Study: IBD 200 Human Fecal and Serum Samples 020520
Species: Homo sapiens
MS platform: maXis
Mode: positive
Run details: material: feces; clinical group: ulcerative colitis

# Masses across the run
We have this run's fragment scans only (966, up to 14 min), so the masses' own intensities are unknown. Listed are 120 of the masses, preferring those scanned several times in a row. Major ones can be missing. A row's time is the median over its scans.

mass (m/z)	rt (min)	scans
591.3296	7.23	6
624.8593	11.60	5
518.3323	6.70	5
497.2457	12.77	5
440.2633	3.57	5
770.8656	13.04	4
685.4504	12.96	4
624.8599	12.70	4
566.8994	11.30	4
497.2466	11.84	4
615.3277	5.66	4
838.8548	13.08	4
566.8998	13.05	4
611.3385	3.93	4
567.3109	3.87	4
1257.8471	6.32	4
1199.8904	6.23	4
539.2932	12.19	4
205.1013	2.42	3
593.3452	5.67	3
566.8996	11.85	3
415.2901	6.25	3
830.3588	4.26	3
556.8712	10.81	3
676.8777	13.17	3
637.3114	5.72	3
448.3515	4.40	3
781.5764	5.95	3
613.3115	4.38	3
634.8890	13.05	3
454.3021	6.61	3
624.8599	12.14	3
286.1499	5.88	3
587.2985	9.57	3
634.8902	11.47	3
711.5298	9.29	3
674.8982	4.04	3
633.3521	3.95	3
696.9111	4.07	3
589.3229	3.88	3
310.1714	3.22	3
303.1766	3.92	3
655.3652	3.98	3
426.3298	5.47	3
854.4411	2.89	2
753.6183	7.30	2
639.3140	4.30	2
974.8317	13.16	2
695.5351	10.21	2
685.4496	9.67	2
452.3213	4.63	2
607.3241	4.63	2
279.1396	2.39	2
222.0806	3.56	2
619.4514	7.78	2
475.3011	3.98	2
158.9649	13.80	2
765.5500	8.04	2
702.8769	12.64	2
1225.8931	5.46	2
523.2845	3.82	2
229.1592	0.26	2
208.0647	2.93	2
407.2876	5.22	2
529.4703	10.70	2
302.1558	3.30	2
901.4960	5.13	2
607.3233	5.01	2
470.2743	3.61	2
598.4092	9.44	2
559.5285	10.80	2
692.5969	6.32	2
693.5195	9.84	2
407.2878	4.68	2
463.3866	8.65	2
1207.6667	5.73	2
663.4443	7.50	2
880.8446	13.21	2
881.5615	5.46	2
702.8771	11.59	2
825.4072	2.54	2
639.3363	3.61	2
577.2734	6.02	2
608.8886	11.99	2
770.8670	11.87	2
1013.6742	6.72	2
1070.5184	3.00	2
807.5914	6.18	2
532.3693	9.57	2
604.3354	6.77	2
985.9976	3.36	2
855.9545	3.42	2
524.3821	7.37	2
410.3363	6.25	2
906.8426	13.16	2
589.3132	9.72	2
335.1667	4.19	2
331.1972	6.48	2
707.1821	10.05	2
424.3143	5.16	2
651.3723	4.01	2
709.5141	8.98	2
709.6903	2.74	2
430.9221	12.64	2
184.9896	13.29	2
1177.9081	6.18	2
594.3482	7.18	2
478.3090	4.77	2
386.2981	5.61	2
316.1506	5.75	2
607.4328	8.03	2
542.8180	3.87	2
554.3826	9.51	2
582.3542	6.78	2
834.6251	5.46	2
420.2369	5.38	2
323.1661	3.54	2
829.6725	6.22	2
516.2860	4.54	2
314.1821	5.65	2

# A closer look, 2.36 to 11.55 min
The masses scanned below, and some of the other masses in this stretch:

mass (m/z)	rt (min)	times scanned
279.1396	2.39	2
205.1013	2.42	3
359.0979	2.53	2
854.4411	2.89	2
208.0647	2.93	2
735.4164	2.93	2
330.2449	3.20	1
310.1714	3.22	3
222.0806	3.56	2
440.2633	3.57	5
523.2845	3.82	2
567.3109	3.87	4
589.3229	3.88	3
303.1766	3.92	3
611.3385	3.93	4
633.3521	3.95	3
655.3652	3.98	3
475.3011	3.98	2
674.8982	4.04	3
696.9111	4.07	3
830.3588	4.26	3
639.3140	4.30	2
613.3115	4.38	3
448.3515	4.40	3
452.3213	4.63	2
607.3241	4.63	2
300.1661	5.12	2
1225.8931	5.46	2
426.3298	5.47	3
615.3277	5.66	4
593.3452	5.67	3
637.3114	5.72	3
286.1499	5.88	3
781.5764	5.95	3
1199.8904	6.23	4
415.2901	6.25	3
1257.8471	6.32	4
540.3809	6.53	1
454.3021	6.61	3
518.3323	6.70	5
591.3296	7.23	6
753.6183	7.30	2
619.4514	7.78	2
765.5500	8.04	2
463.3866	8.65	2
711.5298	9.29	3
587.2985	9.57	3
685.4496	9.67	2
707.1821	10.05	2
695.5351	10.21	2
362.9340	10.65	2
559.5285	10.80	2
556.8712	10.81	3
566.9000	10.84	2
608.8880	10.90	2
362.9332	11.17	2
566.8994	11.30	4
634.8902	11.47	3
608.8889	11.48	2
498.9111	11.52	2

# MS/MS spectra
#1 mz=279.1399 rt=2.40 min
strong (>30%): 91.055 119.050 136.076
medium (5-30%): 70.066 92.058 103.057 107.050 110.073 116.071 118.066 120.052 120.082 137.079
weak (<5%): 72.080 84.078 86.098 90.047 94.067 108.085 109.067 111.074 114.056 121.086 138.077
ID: Ion formula probably C11H23N2O4S+. This spectrum alone may not be enough to confirm it.
Fragment ions:
70.066 C4H8N+
91.055 C7H7+
103.057 C5H11S+
107.050 C7H7O+
116.071 C5H10NO2+
118.066 C8H8N+
119.050 C8H7O+
120.082 C8H10N+
136.076 C8H10NO+

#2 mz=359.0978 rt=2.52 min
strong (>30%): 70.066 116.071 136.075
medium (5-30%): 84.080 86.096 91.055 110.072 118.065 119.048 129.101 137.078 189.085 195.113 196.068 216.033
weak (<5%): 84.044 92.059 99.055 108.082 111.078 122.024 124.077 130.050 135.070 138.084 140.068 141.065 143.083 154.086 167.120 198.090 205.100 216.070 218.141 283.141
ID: C14H20N2O7P+; most likely C14H19N2O7P as [M+H]+. No structure assigned.
Fragment ions:
70.066 C4H8N+
84.080 C5H10N+
86.096 C5H12N+
91.055 C7H7+
116.071 C5H10NO2+
118.065 C8H8N+
119.048 C8H7O+
124.077 C7H10NO+
129.101 C6H13N2O+
136.075 C8H10NO+
141.065 C6H9N2O2+
143.083 C6H11N2O2+
189.085 C7H13N2O4+
Ranked candidates for C14H19N2O7P [M+H]+:
NC(Cc1ccc(OP(=O)(O)O)cc1)C(=O)N1CCCC1C(=O)O (in silico) 19%
not listed 81%

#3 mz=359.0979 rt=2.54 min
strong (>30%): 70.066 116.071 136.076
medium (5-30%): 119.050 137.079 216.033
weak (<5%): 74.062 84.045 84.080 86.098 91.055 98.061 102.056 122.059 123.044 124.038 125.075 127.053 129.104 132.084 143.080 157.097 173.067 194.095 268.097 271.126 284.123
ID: C14H20N2O7P+; most likely C14H19N2O7P as [M+H]+. No structure assigned.
Fragment ions:
70.066 C4H8N+
84.080 C5H10N+
86.098 C5H12N+
116.071 C5H10NO2+
119.050 C8H7O+
136.076 C8H10NO+
Ranked candidates for C14H19N2O7P [M+H]+:
NC(Cc1ccc(OP(=O)(O)O)cc1)C(=O)N1CCCC1C(=O)O (in silico) 19%
not listed 81%

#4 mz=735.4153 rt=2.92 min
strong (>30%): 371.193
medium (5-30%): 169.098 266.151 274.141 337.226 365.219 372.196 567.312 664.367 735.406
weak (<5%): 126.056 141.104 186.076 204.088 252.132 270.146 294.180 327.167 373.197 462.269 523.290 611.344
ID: C34H55N8O10+; most likely C34H54N8O10 as [M+H]+. No structure assigned.
Fragment ions:
141.104 C7H13N2O+
169.098 C8H13N2O2+
664.367 C31H50N7O9+ loss of C3H5NO
735.406 C34H55N8O10+ precursor
Ranked candidates for C34H54N8O10 [M+H]+:
CC(N)C(=O)N1CCCC1C(=O)N1CCCC1C(=O)NC(C(=O)N1CCCC1C(=O)N1CCCC1C(=O)NC(C)C(=O)NC(CO)C(=O)O)C(C)C (in silico) 14%
not listed 86%

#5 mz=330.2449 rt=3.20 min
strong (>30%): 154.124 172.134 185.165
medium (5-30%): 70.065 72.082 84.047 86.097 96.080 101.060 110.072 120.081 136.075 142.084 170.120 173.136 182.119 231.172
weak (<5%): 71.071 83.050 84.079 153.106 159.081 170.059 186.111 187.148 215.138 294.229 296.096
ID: Ion formula probably C21H32NO2+. A better scan would help confirm this.
Fragment ions:
70.065 C4H8N+
72.082 C4H10N+
83.050 C5H7O+
84.079 C5H10N+
86.097 C5H12N+
96.080 C6H10N+
101.060 C5H9O2+
120.081 C8H10N+
136.075 C8H10NO+
154.124 C9H16NO+
170.059 C11H8NO+
172.134 C9H18NO2+
182.119 C10H16NO2+
187.148 C14H19+
231.172 C16H23O+ loss of C5H9NO
Ranked candidates for C21H31NO2 [M+H]+:
Bornaprine, CCN(CC)CCCOC(=O)C1(c2ccccc2)CC2CCC1C2 25%
not listed 75%

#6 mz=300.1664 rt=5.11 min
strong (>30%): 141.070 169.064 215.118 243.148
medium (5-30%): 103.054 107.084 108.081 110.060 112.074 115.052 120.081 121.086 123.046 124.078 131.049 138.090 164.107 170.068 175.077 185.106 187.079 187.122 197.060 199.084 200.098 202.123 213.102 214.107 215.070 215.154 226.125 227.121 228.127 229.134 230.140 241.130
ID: Likely calcium adduct ion: CaC14H30NOS+.

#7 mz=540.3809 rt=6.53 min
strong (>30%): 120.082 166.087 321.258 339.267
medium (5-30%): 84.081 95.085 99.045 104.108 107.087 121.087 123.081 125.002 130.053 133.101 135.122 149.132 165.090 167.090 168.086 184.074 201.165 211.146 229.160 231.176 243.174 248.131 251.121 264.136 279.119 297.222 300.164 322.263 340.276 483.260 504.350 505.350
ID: Ion formula probably C27H50N5O6+. This spectrum alone may not be enough to confirm it.
Fragment ions:
84.081 C5H10N+
95.085 C7H11+
99.045 C5H7O2+
104.108 C5H14NO+
107.087 C8H11+
120.082 C8H10N+
123.081 C8H11O+
133.101 C10H13+
149.132 C11H17+
165.090 C10H13O2+
166.087 C9H12NO2+
201.165 C15H21+
229.160 C16H21O+
231.176 C16H23O+
243.174 C17H23O+
251.121 C9H19N2O6+
279.119 C22H15+
300.164 C12H22N5O4+
321.258 C24H33+
504.350 C27H46N5O4+ loss of 2 H2O

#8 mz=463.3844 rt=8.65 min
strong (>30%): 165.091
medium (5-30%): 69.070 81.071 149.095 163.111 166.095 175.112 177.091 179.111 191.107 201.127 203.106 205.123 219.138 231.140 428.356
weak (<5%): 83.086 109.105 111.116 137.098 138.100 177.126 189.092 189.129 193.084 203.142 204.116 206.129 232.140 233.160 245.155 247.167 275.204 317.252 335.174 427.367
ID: C29H51O4+; most likely C29H50O4 as [M+H]+. No structure assigned. Class: Prenol lipids.
Fragment ions:
69.070 C5H9+
81.071 C6H9+
111.116 C8H15+
149.095 C10H13O+
163.111 C11H15O+
165.091 C10H13O2+
175.112 C12H15O+
177.091 C11H13O2+
191.107 C12H15O2+
193.084 C11H13O3+
201.127 C14H17O+
203.106 C13H15O2+
203.142 C14H19O+
205.123 C13H17O2+
219.138 C14H19O2+
231.140 C15H19O2+
Ranked candidates for C29H50O4 [M+H]+:
Cc1c(C)c2c(c(C)c1O)CCC(C)(CCCC(C)CCCC(C)(O)CCCC(C)(C)O)O2 22%
Cc1c(C)c2c(c(C)c1O)CCC(C)(CCCC(C)CC(O)CC(C)CCCC(C)(C)O)O2 5%
CC1=C(C)C(=O)C(CCC(C)(O)CCCC(C)CCCC(C)CCCC(C)CO)=C(C)C1=O 4%
not listed 69%

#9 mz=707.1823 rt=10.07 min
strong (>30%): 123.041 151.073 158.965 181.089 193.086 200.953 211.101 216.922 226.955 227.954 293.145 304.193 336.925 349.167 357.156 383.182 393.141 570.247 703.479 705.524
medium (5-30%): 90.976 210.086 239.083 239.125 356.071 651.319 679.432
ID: Ion formula probably C30H36NaO18+. This ion alone may not settle the call.

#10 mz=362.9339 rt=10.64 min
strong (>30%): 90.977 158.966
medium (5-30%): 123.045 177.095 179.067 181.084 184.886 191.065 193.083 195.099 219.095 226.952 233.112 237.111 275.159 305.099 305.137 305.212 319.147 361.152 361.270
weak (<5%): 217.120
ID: Reads as inorganic or metal-containing ion. A better scan would help confirm this.

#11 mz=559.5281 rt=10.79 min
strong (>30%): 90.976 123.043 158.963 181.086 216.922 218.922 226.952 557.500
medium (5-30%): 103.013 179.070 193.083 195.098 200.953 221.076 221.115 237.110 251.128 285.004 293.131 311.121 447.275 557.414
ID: Reads as inorganic or metal-containing ion. A better scan would help confirm this.

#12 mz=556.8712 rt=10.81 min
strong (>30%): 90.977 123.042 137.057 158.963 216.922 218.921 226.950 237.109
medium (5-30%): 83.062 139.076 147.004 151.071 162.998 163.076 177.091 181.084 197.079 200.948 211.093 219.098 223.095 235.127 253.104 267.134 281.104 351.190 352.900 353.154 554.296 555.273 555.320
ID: Reads as inorganic or metal-containing ion. A better scan would help confirm this.

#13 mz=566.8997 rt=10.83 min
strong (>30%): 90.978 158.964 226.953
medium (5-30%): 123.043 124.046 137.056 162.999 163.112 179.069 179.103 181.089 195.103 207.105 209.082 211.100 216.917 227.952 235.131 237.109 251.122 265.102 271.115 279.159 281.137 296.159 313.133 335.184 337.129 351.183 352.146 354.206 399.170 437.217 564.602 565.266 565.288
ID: Reads as inorganic or metal-containing ion. A better scan would help confirm this.

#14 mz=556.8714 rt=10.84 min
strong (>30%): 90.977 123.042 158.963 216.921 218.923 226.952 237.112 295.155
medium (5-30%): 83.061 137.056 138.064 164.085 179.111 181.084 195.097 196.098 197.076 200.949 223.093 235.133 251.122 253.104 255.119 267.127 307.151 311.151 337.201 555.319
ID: Reads as inorganic or metal-containing ion. A better scan would help confirm this.

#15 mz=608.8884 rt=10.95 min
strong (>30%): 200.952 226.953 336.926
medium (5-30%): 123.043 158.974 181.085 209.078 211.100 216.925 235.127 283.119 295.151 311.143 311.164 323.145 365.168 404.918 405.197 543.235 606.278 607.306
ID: Reads as inorganic or metal-containing ion. A better scan would help confirm this.

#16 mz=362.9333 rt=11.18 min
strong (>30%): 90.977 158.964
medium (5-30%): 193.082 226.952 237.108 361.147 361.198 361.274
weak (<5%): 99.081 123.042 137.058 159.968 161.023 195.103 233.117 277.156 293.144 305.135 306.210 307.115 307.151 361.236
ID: Reads as inorganic or metal-containing ion.

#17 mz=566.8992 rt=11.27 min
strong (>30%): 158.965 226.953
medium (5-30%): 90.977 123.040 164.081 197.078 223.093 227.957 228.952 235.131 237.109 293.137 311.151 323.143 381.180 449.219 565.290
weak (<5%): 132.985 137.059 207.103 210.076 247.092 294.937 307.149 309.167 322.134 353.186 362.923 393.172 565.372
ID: Reads as inorganic or metal-containing ion.

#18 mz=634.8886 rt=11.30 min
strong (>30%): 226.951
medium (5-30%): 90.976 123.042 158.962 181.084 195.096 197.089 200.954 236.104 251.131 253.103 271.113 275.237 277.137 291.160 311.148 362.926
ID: Reads as inorganic or metal-containing ion.

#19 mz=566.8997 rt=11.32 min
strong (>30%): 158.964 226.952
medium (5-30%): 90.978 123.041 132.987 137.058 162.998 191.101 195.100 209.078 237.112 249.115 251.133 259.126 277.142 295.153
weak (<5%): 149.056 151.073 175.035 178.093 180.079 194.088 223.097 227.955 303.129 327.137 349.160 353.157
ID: Reads as inorganic or metal-containing ion.

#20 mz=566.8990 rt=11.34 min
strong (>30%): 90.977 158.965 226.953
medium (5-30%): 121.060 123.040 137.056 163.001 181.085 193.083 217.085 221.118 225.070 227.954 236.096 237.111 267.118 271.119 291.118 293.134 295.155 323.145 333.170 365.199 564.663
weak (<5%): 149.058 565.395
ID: Reads as inorganic or metal-containing ion.

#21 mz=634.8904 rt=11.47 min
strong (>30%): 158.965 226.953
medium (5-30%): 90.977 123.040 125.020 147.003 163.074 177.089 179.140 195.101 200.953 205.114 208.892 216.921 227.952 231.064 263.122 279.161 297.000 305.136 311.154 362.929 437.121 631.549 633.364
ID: Reads as inorganic or metal-containing ion. A better scan would help confirm this.

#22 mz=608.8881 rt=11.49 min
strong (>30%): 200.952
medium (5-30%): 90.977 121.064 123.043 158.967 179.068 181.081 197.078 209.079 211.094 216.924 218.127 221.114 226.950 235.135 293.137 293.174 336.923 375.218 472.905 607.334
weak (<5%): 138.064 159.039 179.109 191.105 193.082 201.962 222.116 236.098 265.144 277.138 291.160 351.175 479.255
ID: Reads as inorganic or metal-containing ion. A better scan would help confirm this.

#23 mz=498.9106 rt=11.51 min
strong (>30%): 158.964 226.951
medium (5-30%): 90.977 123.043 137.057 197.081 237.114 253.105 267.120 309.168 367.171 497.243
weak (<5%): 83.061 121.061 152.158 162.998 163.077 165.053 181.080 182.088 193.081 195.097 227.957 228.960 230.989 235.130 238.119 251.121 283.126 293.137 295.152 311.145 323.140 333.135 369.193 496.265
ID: Reads as inorganic or metal-containing ion. A better scan would help confirm this.

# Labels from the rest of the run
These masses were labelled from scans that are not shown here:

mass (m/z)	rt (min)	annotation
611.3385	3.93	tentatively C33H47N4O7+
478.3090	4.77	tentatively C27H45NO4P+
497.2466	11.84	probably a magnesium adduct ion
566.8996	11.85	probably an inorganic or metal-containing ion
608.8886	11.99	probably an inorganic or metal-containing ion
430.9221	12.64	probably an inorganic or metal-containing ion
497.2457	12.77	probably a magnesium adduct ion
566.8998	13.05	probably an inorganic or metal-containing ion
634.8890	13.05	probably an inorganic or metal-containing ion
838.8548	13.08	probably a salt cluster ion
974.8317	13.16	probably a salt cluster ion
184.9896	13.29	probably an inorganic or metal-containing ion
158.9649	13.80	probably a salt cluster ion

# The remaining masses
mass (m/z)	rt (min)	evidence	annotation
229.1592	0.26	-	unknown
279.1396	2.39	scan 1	tentatively C11H23N2O4S+
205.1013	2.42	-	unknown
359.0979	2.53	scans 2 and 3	probably C14H19N2O7P [M+H]+
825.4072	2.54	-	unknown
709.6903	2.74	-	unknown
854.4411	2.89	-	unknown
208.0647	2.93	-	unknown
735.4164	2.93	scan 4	probably C34H54N8O10 [M+H]+
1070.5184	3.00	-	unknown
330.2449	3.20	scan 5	tentatively C21H32NO2+
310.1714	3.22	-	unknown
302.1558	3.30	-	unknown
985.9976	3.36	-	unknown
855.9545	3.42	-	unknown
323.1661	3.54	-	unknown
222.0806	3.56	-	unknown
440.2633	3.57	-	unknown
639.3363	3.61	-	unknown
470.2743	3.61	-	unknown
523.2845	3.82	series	probably an ethoxylated polymer, one of a series with steps of C2H4O
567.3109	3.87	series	probably an ethoxylated polymer, one of a series with steps of C2H4O
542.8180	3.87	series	probably an ethoxylated polymer, one of a series with steps of C2H4O
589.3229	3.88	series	probably an ethoxylated polymer, one of a series with steps of C2H4O
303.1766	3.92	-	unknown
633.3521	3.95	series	probably an ethoxylated polymer, one of a series with steps of C2H4O
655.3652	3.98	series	probably an ethoxylated polymer, one of a series with steps of C2H4O
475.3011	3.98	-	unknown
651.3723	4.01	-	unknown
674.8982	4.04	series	probably an ethoxylated polymer, one of a series with steps of C2H4O
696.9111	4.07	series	probably an ethoxylated polymer, one of a series with steps of C2H4O
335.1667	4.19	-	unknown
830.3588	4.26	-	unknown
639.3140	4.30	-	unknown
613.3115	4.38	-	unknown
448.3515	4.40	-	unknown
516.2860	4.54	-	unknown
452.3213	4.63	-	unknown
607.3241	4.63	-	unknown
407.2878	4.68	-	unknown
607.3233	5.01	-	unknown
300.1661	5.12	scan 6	probably a calcium adduct ion
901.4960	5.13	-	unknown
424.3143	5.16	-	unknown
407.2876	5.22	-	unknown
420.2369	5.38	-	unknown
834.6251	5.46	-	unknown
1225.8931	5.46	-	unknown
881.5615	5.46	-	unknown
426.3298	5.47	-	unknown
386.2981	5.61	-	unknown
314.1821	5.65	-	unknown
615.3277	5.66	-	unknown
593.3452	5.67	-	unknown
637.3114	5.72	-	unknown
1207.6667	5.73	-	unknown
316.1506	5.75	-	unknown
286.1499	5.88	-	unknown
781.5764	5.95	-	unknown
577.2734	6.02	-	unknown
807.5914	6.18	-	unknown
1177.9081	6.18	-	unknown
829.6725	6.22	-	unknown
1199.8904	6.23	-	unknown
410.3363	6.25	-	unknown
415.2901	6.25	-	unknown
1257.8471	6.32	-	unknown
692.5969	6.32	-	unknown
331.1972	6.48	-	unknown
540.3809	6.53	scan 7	tentatively C27H50N5O6+
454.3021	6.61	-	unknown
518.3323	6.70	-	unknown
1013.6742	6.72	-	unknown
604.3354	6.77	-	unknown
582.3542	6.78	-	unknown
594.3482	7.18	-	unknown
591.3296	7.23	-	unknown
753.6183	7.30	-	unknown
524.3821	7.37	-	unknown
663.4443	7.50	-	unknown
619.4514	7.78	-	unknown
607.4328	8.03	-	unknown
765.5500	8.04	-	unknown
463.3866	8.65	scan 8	probably C29H50O4 [M+H]+
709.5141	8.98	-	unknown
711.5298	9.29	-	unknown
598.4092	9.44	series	probably an ethoxylated polymer, one of a series with steps of C2H4O
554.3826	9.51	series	probably an ethoxylated polymer, one of a series with steps of C2H4O
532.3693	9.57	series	probably an ethoxylated polymer, one of a series with steps of C2H4O
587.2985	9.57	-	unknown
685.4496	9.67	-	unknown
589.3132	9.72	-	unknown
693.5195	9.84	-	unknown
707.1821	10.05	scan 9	tentatively C30H36NaO18+
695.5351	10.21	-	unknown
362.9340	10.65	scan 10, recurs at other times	probably an inorganic or metal-containing ion (perhaps background, or a peak's tail)
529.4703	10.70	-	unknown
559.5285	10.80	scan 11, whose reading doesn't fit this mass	unknown
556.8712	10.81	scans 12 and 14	probably an inorganic or metal-containing ion
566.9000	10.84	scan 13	probably an inorganic or metal-containing ion
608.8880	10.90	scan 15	probably an inorganic or metal-containing ion
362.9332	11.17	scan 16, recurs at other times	probably an inorganic or metal-containing ion (perhaps background, or a peak's tail)
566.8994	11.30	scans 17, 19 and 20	probably an inorganic or metal-containing ion
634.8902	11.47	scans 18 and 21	probably an inorganic or metal-containing ion
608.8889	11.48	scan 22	probably an inorganic or metal-containing ion
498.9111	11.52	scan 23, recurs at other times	probably an inorganic or metal-containing ion (perhaps background, or a peak's tail)
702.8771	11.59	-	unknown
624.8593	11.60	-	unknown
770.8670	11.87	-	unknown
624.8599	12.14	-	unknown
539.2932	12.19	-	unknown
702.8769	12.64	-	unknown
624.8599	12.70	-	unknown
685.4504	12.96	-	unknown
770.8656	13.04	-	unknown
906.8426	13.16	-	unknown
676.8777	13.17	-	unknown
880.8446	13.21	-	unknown